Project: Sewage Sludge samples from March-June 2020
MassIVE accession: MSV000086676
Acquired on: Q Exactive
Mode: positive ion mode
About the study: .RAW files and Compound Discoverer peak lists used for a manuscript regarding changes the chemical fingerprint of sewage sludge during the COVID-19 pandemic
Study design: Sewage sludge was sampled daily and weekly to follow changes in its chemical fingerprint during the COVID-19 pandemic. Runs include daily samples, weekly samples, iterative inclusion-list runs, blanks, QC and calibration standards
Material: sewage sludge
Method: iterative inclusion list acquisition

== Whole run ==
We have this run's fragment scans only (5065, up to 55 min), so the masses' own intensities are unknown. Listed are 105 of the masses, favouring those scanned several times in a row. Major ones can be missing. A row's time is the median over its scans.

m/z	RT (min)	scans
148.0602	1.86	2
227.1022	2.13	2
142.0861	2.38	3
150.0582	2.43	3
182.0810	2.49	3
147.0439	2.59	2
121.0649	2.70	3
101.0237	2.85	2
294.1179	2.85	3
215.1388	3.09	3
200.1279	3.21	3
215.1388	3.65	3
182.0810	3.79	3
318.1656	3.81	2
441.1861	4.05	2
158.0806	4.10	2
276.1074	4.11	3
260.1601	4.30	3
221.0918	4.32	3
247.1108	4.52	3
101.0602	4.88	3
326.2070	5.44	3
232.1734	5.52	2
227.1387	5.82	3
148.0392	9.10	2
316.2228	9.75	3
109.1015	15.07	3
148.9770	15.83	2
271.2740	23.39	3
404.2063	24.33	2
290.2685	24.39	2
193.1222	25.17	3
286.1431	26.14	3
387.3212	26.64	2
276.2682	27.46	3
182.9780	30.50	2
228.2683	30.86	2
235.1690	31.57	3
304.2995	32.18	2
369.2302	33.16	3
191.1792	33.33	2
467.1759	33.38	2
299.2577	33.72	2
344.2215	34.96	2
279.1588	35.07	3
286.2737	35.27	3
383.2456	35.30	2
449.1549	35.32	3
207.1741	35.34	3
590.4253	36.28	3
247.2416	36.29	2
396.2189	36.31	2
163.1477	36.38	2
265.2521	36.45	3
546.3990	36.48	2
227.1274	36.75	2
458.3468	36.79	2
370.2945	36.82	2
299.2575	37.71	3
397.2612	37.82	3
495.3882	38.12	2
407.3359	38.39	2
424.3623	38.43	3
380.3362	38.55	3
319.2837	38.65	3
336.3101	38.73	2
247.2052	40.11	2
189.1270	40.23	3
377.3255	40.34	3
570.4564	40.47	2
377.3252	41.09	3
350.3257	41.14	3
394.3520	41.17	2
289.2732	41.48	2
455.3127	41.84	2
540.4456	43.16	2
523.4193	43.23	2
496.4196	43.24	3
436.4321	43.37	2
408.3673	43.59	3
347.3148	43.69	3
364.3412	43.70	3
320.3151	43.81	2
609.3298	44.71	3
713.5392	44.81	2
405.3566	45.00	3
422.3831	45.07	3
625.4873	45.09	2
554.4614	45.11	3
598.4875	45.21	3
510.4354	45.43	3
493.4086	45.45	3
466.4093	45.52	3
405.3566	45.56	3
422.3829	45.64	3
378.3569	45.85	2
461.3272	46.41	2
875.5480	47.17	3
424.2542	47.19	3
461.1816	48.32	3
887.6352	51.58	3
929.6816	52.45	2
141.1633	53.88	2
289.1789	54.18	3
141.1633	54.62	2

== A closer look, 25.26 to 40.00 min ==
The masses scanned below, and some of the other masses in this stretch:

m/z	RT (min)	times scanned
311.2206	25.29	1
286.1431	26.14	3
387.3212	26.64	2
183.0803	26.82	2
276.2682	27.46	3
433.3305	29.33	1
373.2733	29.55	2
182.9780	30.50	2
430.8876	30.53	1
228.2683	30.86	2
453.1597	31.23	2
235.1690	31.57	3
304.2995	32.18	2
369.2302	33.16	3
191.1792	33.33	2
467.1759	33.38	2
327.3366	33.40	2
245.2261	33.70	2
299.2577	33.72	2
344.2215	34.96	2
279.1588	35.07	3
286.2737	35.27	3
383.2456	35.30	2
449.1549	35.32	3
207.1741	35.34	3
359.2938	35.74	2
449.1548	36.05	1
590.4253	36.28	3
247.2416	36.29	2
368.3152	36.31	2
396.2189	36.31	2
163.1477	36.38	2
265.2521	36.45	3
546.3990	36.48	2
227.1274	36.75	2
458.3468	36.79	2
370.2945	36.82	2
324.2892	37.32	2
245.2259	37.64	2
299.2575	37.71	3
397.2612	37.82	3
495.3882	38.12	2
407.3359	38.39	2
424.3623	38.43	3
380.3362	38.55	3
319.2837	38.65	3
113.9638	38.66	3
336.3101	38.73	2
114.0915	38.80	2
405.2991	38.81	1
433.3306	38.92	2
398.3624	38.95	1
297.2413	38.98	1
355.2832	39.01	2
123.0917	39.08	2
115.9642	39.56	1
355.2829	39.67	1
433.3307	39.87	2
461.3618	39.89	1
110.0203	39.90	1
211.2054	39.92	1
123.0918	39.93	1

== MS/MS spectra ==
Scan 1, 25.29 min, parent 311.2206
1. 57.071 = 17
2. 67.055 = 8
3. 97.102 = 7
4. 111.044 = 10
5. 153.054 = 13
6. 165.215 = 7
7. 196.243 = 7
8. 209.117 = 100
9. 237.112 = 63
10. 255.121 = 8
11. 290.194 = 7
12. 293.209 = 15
Fragments with one fitting formula: 111.044 C6H7O2+, 97.102 C7H13+, 67.055 C5H7+. No confident formula. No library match.

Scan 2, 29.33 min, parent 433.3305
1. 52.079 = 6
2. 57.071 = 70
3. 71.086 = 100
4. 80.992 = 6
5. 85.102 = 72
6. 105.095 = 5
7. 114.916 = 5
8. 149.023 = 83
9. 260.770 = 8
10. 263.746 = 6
C27H45O4+; most likely C27H44O4 as [M+H]+. No structure assigned.
Fragment ions: 57.071: C4H9+; 71.086: C5H11+; 85.102: C6H13+; 149.023: C8H5O3+
Chance of each structure for C27H44O4 [M+H]+: CC(C)CCCCCCCOC(=O)c1ccccc1C(=O)OCCCCCCC(C)C 0.14; 2-O-decyl 1-O-nonyl benzene-1,2-dicarboxylate, CCCCCCCCCCOC(=O)c1ccccc1C(=O)OCCCCCCCCC 0.09; none of these 0.77

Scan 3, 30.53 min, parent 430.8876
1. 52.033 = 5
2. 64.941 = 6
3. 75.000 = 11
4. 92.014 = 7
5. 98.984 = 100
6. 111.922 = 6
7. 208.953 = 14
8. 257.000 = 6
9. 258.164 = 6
Likely inorganic or metal-containing ion.

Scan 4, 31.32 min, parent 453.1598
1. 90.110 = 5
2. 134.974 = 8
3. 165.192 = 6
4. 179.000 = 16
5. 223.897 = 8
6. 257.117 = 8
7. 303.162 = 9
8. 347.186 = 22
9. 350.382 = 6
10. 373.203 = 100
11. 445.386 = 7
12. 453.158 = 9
Formula candidates: C17H36NaO6P2S+ 0.18. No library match.

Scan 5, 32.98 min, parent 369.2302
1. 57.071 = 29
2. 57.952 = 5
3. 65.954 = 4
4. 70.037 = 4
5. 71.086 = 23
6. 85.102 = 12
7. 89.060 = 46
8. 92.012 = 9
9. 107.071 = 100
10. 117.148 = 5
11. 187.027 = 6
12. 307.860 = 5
Tentatively 2-(2-tridecoxyethoxy)ethyl hydrogen sulfate, CCCCCCCCCCCCCOCCOCCOS(=O)(=O)O or a related isomer (C17H36O6S, [M+H]+).
Fragment ions: 57.071: C4H9+; 71.086: C5H11+; 85.102: C6H13+; 89.060: C4H9O2+; 107.071: C4H11O3+; 187.027: C4H11O6S+

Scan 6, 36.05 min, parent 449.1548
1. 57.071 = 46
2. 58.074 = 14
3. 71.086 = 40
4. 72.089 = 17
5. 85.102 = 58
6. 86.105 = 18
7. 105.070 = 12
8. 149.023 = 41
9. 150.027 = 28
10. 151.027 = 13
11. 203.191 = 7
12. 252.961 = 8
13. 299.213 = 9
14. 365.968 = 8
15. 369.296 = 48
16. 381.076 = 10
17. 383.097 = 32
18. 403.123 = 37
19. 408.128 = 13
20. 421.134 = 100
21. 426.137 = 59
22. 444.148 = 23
Fragments with one fitting formula: 105.070 C8H9+, 85.102 C6H13+. No confident formula. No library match.

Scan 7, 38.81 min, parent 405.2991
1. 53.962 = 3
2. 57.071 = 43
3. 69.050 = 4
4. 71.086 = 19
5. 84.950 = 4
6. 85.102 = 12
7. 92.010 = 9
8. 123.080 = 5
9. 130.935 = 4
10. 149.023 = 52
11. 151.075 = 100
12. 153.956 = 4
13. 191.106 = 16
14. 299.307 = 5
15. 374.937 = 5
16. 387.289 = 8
Tentative composition C25H41O4+.
Fragment ions: 57.071: C4H9+; 71.086: C5H11+; 85.102: C6H13+; 123.080: C8H11O+; 149.023: C8H5O3+; 151.075: C9H11O2+; 191.106: C12H15O2+
Chance of each structure for C25H40O4 [M+H]+: 11'-Carboxy-gamma-chromanol, Cc1c(O)cc2c(c1C)OC(C)(CCCC(C)CCCC(C)CCC(=O)O)CC2 0.14; none of these 0.86

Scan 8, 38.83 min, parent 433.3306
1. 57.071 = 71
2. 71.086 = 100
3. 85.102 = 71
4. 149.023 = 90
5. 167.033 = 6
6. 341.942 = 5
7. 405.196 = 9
C27H45O4+; most likely C27H44O4 as [M+H]+. No structure assigned.
Fragment ions: 57.071: C4H9+; 71.086: C5H11+; 85.102: C6H13+; 149.023: C8H5O3+; 167.033: C8H7O4+
Chance of each structure for C27H44O4 [M+H]+: CC(C)CCCCCCCOC(=O)c1ccccc1C(=O)OCCCCCCC(C)C 0.14; 2-O-decyl 1-O-nonyl benzene-1,2-dicarboxylate, CCCCCCCCCCOC(=O)c1ccccc1C(=O)OCCCCCCCCC 0.09; none of these 0.77

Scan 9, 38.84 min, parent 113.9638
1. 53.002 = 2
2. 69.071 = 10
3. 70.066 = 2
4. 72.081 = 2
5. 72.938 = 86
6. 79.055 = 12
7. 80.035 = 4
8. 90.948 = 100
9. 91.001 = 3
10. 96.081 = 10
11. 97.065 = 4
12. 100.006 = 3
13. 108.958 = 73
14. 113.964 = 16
Likely iron adduct ion: FeC2H4NO+.

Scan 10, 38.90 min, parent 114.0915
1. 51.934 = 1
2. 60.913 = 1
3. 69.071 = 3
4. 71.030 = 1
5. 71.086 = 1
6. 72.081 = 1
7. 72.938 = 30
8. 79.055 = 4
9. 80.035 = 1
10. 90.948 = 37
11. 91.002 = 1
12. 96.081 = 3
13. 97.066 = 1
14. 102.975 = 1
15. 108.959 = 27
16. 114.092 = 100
Tentative composition C6H12NO+.

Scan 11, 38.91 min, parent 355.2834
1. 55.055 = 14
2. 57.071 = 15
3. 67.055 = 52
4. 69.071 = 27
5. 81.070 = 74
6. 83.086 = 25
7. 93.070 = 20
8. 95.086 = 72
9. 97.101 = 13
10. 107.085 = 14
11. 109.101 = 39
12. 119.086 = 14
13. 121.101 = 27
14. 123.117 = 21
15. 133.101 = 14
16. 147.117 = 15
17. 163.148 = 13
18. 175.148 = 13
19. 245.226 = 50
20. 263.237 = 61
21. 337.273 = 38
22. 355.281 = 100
Fragments with one fitting formula: 147.117 C11H15+, 133.101 C10H13+, 123.117 C9H15+, 121.101 C9H13+, 119.086 C9H11+, 109.101 C8H13+, 107.085 C8H11+, 97.101 C7H13+, 95.086 C7H11+, 93.070 C7H9+, 83.086 C6H11+, 81.070 C6H9+. No confident formula. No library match.

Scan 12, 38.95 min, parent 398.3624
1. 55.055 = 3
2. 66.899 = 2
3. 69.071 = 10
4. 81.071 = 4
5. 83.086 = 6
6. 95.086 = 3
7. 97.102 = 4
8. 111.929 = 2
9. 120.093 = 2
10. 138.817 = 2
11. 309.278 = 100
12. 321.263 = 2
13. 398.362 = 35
Tentative composition C24H48NO3+. This scan alone may not settle the call.

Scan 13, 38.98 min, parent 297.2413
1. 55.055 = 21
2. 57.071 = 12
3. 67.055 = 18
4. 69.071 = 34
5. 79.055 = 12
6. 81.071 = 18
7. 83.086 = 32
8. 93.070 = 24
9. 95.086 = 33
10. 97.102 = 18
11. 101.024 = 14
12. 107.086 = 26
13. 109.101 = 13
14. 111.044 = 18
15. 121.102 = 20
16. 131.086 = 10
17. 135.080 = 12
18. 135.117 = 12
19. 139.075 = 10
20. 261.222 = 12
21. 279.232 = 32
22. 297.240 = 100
Losses from the precursor: H2O to 279.232, 2 H2O to 261.222. Fragments with one fitting formula: 121.102 C9H13+, 111.044 C6H7O2+, 109.101 C8H13+, 107.086 C8H11+, 101.024 C4H5O3+, 97.102 C7H13+, 95.086 C7H11+, 93.070 C7H9+, 83.086 C6H11+, 79.055 C6H7+. No confident formula. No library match.

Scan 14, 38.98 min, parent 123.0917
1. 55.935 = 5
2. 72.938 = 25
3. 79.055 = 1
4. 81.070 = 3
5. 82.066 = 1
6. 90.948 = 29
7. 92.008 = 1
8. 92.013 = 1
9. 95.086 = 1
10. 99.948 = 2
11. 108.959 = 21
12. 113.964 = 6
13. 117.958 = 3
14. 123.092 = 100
Likely inorganic or metal-containing ion. This scan alone may not settle the call.

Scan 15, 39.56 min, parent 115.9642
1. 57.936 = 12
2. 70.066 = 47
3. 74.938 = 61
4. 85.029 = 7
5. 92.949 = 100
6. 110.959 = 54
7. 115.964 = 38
Likely inorganic or metal-containing ion.

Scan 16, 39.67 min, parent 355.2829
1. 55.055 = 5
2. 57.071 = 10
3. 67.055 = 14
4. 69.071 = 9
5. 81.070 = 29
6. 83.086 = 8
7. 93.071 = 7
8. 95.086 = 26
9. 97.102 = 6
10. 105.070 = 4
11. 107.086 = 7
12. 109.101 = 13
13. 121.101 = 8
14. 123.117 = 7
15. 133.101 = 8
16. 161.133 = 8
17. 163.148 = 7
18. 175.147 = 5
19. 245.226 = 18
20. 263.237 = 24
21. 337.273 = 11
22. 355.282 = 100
Losses from the precursor: H2O to 337.273. Fragments with one fitting formula: 163.148 C12H19+, 133.101 C10H13+, 123.117 C9H15+, 121.101 C9H13+, 109.101 C8H13+, 107.086 C8H11+, 105.070 C8H9+, 97.102 C7H13+, 95.086 C7H11+, 93.071 C7H9+, 83.086 C6H11+, 81.070 C6H9+. No confident formula. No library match.

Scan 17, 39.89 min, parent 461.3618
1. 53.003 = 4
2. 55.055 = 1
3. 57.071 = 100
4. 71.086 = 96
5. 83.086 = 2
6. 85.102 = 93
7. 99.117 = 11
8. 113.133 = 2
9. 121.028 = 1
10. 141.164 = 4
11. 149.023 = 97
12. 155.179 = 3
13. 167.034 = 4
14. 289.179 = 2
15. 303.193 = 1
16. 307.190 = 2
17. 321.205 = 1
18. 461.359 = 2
Tentatively CC(C)CCCCCCCCOC(=O)c1ccccc1C(=O)OCCCCCCCC(C)C or a related isomer (C29H48O4, [M+H]+).
Fragment ions: 53.003: C3HO+; 57.071: C4H9+; 71.086: C5H11+; 85.102: C6H13+; 99.117: C7H15+; 149.023: C8H5O3+; 461.359: C29H49O4+ (precursor)
Chance of each structure for C29H48O4 [M+H]+: CC(C)CCCCCCCCOC(=O)c1ccccc1C(=O)OCCCCCCCC(C)C 0.16; 1-O-decyl 2-O-undecyl benzene-1,2-dicarboxylate, CCCCCCCCCCCOC(=O)c1ccccc1C(=O)OCCCCCCCCCC 0.08; CC(C)CCCCCCCCCCOC(=O)c1ccccc1C(=O)OCCCCCC(C)C 0.05; 1-O-decyl 2-O-(9-methyldecyl) benzene-1,2-dicarboxylate, CCCCCCCCCCOC(=O)c1ccccc1C(=O)OCCCCCCCCC(C)C 0.04; 2-O-(8-methylnonyl) 1-O-undecyl benzene-1,2-dicarboxylate, CCCCCCCCCCCOC(=O)c1ccccc1C(=O)OCCCCCCCC(C)C 0.03; none of these 0.64

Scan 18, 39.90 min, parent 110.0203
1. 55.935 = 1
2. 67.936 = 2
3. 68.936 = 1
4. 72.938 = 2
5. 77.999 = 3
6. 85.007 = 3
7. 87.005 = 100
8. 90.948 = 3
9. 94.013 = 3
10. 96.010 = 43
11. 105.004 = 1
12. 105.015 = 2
Likely inorganic or metal-containing ion.

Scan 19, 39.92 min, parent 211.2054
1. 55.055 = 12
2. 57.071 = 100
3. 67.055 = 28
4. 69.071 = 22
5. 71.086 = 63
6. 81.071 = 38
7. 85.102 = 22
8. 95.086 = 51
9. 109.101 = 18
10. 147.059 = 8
Tentatively Myristic acid, CCCCCCCCCCCCCC(=O)O or a related isomer (C14H28O2, [M+H-H2O]+).
Fragment ions: 55.055: C4H7+; 57.071: C4H9+; 67.055: C5H7+; 69.071: C5H9+; 71.086: C5H11+; 81.071: C6H9+; 85.102: C6H13+; 95.086: C7H11+; 109.101: C8H13+

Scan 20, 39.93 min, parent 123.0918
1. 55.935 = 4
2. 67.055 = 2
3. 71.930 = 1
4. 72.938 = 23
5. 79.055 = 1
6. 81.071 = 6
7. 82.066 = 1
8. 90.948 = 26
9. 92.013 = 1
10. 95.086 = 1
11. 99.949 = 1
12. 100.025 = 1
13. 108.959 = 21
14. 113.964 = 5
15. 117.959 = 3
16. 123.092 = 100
Likely inorganic or metal-containing ion. This scan alone may not settle the call.

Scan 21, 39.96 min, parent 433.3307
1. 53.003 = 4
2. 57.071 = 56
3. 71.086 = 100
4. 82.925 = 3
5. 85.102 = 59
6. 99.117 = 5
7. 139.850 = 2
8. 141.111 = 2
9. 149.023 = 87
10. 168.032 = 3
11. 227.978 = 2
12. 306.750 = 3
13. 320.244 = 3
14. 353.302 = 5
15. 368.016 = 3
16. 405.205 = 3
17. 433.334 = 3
C27H45O4+; most likely C27H44O4 as [M+H]+. No structure assigned. Likely class: Benzene and substituted derivatives.
Fragment ions: 57.071: C4H9+; 71.086: C5H11+; 85.102: C6H13+; 99.117: C7H15+; 149.023: C8H5O3+; 433.334: C27H45O4+ (precursor)
Chance of each structure for C27H44O4 [M+H]+: CC(C)CCCCCCCOC(=O)c1ccccc1C(=O)OCCCCCCC(C)C 0.14; 2-O-decyl 1-O-nonyl benzene-1,2-dicarboxylate, CCCCCCCCCCOC(=O)c1ccccc1C(=O)OCCCCCCCCC 0.09; none of these 0.77

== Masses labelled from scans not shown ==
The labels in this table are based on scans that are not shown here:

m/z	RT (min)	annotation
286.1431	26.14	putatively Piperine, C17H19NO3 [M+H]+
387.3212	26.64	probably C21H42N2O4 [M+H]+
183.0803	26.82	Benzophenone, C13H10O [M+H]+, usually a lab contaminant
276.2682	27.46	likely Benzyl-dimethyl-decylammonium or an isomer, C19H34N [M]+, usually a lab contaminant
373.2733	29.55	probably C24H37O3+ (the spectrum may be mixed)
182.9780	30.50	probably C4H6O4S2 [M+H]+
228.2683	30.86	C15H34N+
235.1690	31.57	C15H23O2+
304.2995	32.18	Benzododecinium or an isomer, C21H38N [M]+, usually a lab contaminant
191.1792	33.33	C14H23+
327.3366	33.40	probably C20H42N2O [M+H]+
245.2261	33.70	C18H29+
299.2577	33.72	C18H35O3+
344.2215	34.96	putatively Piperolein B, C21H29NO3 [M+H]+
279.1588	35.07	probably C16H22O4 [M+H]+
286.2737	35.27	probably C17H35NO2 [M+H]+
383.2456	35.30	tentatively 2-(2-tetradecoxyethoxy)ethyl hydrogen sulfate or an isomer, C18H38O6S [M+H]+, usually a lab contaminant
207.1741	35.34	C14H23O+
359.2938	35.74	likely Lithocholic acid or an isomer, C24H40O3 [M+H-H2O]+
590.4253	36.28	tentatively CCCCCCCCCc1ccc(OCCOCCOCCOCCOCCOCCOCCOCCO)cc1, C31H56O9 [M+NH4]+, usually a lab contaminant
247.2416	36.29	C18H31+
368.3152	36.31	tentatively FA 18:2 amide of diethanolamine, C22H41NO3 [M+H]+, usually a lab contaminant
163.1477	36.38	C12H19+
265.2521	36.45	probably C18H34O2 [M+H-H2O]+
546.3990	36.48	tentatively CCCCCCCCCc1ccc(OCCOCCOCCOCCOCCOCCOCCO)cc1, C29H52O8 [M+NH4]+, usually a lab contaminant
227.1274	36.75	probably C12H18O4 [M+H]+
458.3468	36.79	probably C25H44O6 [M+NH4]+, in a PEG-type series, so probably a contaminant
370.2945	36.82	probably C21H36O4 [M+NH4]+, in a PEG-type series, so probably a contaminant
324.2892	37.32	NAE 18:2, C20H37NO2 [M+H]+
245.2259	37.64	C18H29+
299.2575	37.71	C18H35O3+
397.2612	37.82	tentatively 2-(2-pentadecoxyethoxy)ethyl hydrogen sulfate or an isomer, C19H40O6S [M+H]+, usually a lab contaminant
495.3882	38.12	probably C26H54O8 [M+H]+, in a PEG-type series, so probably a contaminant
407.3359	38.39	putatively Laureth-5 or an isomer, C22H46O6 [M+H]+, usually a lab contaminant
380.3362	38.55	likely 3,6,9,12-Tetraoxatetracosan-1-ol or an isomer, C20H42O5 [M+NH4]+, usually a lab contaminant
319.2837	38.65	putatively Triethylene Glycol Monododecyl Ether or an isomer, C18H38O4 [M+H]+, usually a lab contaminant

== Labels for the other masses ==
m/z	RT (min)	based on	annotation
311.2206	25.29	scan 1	unlabelled
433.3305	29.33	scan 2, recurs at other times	probably C27H44O4 [M+H]+ (perhaps background, or a peak's tail)
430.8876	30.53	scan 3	probably an inorganic or metal-containing ion
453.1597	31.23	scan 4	unlabelled
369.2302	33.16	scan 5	tentatively 2-(2-tridecoxyethoxy)ethyl hydrogen sulfate or an isomer, C17H36O6S [M+H]+, usually a lab contaminant
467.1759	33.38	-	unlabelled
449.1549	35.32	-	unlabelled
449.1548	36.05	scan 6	unlabelled
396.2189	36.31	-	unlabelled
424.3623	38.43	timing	probably [M+NH4]+ of the molecule that gives 407.3359 (putatively Laureth-5 or an isomer), usually a lab contaminant
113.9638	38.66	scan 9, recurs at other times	probably an iron adduct ion (perhaps background, or a peak's tail)
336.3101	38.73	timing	probably [M+NH4]+ of the molecule that gives 319.2837 (putatively Triethylene Glycol Monododecyl Ether or an isomer), usually a lab contaminant
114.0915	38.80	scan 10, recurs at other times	tentatively C6H12NO+ (perhaps background, or a peak's tail)
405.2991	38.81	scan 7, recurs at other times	tentatively C25H41O4+ (perhaps background, or a peak's tail)
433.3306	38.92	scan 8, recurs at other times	probably C27H44O4 [M+H]+ (perhaps background, or a peak's tail)
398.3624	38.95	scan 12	tentatively C24H48NO3+
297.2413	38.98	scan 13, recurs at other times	unlabelled (perhaps background, or a peak's tail)
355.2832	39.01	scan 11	unlabelled
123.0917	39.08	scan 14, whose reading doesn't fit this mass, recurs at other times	unlabelled (perhaps background, or a peak's tail)
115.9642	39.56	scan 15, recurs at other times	probably an inorganic or metal-containing ion (perhaps background, or a peak's tail)
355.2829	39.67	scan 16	unlabelled
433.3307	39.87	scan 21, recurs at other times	probably C27H44O4 [M+H]+ (perhaps background, or a peak's tail)
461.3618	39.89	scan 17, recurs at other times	tentatively CC(C)CCCCCCCCOC(=O)c1ccccc1C(=O)OCCCCCCCC(C)C or an isomer, C29H48O4 [M+H]+, usually a lab contaminant (perhaps background, or a peak's tail)
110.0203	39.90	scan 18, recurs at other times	probably an inorganic or metal-containing ion (perhaps background, or a peak's tail)
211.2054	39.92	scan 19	tentatively Myristic acid or an isomer, C14H28O2 [M+H-H2O]+
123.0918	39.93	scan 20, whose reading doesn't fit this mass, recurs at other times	unlabelled (perhaps background, or a peak's tail)

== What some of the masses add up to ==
- At 38.39 min, 2 masses probably come from one molecule, putatively Laureth-5 or an isomer (C22H46O6), usually a lab contaminant: 407.3359 [M+H]+ and 424.3623 [M+NH4]+.
- At 38.65 min, 2 masses probably come from one molecule, putatively Triethylene Glycol Monododecyl Ether or an isomer (C18H38O4), usually a lab contaminant: 319.2837 [M+H]+ and 336.3101 [M+NH4]+.